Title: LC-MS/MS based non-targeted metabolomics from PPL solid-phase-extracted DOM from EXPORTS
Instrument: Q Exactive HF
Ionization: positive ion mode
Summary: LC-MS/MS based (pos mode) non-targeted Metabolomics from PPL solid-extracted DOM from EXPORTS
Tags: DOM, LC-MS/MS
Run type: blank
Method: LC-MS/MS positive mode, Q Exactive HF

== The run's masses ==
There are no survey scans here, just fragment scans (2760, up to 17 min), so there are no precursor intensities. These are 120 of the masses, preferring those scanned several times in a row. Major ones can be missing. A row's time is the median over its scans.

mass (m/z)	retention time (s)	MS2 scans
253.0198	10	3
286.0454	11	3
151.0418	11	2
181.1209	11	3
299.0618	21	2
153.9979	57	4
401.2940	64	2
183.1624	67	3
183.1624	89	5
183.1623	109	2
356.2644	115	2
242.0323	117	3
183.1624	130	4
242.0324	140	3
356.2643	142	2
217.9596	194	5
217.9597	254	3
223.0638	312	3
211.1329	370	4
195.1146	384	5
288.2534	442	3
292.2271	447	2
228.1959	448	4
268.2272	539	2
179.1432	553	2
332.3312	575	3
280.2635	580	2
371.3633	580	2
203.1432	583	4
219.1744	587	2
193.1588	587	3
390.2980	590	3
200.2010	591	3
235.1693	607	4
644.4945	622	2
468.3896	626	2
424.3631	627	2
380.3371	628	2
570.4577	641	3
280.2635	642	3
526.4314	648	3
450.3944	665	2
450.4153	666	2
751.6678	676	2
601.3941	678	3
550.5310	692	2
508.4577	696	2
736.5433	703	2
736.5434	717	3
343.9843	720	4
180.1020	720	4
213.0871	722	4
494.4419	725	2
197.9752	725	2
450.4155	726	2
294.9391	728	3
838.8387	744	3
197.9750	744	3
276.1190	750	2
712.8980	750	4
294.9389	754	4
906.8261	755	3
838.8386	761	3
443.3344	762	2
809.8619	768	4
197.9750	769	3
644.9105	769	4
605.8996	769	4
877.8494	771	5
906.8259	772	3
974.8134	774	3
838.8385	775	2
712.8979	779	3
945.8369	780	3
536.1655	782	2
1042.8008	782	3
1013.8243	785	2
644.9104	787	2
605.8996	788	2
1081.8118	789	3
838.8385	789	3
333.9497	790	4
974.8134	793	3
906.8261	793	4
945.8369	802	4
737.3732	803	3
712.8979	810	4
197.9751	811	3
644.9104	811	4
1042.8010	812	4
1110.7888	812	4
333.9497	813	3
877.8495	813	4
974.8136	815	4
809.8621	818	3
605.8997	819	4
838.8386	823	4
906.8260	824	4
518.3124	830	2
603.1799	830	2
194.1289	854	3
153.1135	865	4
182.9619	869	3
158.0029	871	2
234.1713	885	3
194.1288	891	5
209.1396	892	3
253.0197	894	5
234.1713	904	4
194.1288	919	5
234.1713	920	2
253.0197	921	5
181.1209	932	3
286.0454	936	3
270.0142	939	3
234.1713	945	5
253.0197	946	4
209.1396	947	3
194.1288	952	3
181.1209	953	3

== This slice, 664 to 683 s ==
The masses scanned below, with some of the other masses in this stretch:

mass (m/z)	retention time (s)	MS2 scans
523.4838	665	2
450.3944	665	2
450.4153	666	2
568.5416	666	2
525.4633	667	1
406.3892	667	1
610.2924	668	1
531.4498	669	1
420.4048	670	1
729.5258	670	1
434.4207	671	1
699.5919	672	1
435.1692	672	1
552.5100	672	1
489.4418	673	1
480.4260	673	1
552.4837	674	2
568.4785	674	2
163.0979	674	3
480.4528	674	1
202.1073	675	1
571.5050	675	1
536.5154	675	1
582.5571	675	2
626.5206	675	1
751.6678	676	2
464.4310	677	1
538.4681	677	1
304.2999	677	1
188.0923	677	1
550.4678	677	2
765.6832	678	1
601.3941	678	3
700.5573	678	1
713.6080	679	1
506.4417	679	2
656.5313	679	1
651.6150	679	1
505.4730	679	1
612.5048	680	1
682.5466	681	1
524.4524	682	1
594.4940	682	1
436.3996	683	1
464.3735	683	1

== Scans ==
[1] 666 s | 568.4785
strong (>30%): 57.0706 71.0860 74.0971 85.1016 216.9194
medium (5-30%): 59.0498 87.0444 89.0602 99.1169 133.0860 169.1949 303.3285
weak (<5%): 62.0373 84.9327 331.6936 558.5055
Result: The ion is C30H66NO8+. Likely class: Organooxygen compounds.
Annotated peaks: m/z 57.0706 C4H9+ | m/z 59.0498 C3H7O+ | m/z 71.0860 C5H11+ | m/z 85.1016 C6H13+ | m/z 87.0444 C4H7O2+ | m/z 99.1169 C7H15+ | m/z 169.1949 C12H25+

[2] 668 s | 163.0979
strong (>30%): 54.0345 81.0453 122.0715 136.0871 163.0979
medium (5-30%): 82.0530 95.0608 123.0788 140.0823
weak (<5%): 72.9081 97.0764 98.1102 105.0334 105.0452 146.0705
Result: The ion is C8H11N4+.
Annotated peaks: m/z 54.0345 C3H4N+ loss of C5H7N3 | m/z 81.0453 C4H5N2+ loss of C4H6N2 | m/z 95.0608 C5H7N2+ loss of C3H4N2 | m/z 122.0715 C6H8N3+ loss of C2H3N | m/z 123.0788 C6H9N3+• | m/z 136.0871 C7H10N3+ loss of HCN | m/z 163.0979 precursor

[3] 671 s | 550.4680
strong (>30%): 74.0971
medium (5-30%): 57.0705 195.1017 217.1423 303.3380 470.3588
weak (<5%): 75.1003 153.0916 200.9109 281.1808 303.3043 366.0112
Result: The ion is C30H64NO7+. Another ion of the same compound would help confirm this.
Annotated peaks: m/z 57.0705 C4H9+ | m/z 74.0971 C4H12N+ | m/z 153.0916 C9H13O2+ | m/z 195.1017 C11H15O3+

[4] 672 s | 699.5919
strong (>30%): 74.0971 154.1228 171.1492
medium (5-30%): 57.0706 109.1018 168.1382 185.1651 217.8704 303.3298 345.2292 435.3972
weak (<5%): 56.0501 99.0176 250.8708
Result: By mass alone: 154.1228 C9H16NO+, 109.1018 C8H13+, 74.0971 C4H12N+.

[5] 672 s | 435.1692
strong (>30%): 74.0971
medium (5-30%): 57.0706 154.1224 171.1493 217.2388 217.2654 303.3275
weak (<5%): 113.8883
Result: By mass alone: 171.1493 C9H19N2O+, 74.0971 C4H12N+.

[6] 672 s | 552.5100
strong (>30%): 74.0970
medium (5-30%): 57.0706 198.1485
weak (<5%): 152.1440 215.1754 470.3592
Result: Ranked ion formulas (unconfirmed): C33H66N3O3+ 0.11. By mass alone: 74.0970 C4H12N+.

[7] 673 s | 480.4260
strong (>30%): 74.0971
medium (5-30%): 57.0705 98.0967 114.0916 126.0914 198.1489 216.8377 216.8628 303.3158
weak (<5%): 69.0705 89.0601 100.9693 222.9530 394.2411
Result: Best ion formula, uncertain: C26H58NO6+. This scan alone may not settle the call.
Annotated peaks: m/z 57.0705 C4H9+ | m/z 198.1489 C11H20NO2+

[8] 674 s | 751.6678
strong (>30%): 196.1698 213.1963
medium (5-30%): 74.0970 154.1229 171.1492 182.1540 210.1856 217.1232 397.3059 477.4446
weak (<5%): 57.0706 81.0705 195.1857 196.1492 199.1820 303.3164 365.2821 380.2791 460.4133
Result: By mass alone: 154.1229 C9H16NO+, 74.0970 C4H12N+.

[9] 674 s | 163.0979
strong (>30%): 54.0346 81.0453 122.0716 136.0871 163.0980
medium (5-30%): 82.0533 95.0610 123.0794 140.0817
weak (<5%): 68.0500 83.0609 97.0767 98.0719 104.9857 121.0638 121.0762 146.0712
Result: The ion is C8H11N4+.
Annotated peaks: m/z 54.0346 C3H4N+ loss of C5H7N3 | m/z 81.0453 C4H5N2+ loss of C4H6N2 | m/z 95.0610 C5H7N2+ loss of C3H4N2 | m/z 97.0767 C5H9N2+ loss of C3H2N2 | m/z 121.0762 C7H9N2+ loss of CH2N2 | m/z 122.0716 C6H8N3+ loss of C2H3N | m/z 136.0871 C7H10N3+ loss of HCN | m/z 163.0980 precursor

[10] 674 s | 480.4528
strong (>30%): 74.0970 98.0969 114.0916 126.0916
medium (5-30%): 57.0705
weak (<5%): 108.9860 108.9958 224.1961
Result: Ranked ion formulas (unconfirmed): C29H58N3O2+ 0.55. The first would be C29H57N3O2 as [M+H]+. Under C29H58N3O2+: assigned ions: 126.0916 C7H12NO+, 114.0916 C6H12NO+, 98.0969 C6H12N+, 74.0970 C4H12N+, 57.0705 C4H9+.

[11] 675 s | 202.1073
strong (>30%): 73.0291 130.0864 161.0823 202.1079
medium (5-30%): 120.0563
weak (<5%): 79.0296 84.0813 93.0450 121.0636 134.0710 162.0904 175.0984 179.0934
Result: The ion is C9H16NO4+. Likely class: Carboxylic acids and derivatives. This scan alone may not settle the call.
Annotated peaks: m/z 73.0291 C3H5O2+ loss of C6H11NO2 | m/z 130.0864 C6H12NO2+ loss of C3H4O2 | m/z 161.0823 C7H13O4+ loss of C2H3N | m/z 202.1079 precursor

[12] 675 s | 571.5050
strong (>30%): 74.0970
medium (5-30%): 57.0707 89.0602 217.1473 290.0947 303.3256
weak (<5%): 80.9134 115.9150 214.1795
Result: Ranked ion formulas (unconfirmed): C33H67N2O5+ 0.69. Under C33H67N2O5+: assigned product ions: 74.0970 C4H12N+, 57.0707 C4H9+.

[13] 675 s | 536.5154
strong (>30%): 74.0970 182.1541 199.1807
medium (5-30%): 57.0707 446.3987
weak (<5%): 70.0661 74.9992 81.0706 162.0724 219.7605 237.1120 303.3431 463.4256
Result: Ranked ion formulas (unconfirmed): C33H66N3O2+ 0.52. Under C33H66N3O2+: assigned ions: 199.1807 C11H23N2O+, 182.1541 C11H20NO+, 74.0970 C4H12N+, 57.0707 C4H9+.

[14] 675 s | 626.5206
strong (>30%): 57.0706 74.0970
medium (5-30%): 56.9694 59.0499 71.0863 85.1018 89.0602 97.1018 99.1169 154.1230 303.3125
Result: By mass alone: 154.1230 C9H16NO+, 99.1169 C7H15+, 97.1018 C7H13+, 89.0602 C4H9O2+, 85.1018 C6H13+, 74.0970 C4H12N+.

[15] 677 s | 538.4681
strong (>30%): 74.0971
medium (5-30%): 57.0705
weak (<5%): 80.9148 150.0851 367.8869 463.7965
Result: Best ion formula, uncertain: C29H64NO7+. This scan alone may not settle the call.
Annotated peaks: m/z 57.0705 C4H9+

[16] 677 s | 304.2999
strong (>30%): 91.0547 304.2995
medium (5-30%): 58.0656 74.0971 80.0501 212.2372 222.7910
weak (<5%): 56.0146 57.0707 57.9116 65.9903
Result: Tentatively Benzododecinium, CCCCCCCCCCCC[N+](C)(C)Cc1ccccc1 or a related isomer (C21H38N, [M]+).
Annotated peaks: m/z 57.0707 C4H9+ | m/z 58.0656 C3H8N+ | m/z 74.0971 C4H12N+ | m/z 80.0501 C5H6N+ | m/z 91.0547 C7H7+ | m/z 212.2372 C14H30N+ loss of C7H8 | m/z 304.2995 precursor

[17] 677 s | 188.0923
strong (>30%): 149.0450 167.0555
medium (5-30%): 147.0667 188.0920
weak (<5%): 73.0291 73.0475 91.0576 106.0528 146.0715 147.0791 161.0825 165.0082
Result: Reads as siloxane background ion.

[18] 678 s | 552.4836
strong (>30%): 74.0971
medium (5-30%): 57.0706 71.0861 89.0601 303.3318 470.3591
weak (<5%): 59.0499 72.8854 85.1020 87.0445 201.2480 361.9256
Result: Best ion formula, uncertain: C30H66NO7+. The call may need more than this one scan.
Annotated peaks: m/z 57.0706 C4H9+ | m/z 59.0499 C3H7O+ | m/z 71.0861 C5H11+ | m/z 85.1020 C6H13+

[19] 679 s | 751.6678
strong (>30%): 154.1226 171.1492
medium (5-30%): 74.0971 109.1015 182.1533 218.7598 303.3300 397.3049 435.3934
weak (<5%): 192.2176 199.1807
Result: By mass alone: 109.1015 C8H13+, 74.0971 C4H12N+.

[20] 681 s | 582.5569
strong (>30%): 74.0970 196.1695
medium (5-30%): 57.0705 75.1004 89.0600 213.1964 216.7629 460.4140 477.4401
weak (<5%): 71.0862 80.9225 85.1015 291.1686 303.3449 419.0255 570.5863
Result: By mass alone: 89.0600 C4H9O2+, 74.0970 C4H12N+, 57.0705 C4H9+.

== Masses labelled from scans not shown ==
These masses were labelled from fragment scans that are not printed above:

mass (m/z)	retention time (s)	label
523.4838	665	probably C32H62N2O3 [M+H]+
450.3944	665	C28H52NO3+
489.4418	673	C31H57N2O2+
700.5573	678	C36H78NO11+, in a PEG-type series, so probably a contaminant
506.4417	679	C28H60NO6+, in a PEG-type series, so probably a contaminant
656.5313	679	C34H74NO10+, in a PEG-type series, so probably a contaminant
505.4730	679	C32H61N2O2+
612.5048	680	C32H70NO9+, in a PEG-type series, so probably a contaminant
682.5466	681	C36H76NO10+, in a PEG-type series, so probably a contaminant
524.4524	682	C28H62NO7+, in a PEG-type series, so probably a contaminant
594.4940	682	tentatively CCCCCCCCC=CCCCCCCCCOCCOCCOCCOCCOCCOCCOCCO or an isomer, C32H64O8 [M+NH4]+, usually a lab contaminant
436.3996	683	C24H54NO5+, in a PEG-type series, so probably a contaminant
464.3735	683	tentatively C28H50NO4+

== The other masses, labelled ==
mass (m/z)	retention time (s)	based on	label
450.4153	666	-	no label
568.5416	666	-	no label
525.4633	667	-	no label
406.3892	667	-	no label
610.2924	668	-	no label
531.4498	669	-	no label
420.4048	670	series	probably a PEG-type polymer or detergent, one of a series with steps of C2H4O
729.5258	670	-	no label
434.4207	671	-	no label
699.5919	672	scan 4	no label
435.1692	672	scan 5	no label
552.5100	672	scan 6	no label
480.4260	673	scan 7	tentatively C26H58NO6+, in a PEG-type series, so probably a contaminant
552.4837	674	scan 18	tentatively C30H66NO7+, in a PEG-type series, so probably a contaminant
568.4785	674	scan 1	C30H66NO8+, in a PEG-type series, so probably a contaminant
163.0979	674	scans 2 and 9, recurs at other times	C8H11N4+ (perhaps background, or a peak's tail)
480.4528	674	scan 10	no label
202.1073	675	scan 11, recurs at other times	probably C9H16NO4+ (perhaps background, or a peak's tail)
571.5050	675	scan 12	no label
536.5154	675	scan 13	no label
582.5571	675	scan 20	no label
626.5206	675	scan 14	no label
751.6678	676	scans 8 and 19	no label
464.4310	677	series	probably a PEG-type polymer or detergent, one of a series with steps of C2H4O
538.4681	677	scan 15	tentatively C29H64NO7+
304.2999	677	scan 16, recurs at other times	tentatively Benzododecinium or an isomer, C21H38N [M]+, usually a lab contaminant (perhaps background, or a peak's tail)
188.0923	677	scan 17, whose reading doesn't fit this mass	no label
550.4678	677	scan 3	probably C30H64NO7+, in a PEG-type series, so probably a contaminant
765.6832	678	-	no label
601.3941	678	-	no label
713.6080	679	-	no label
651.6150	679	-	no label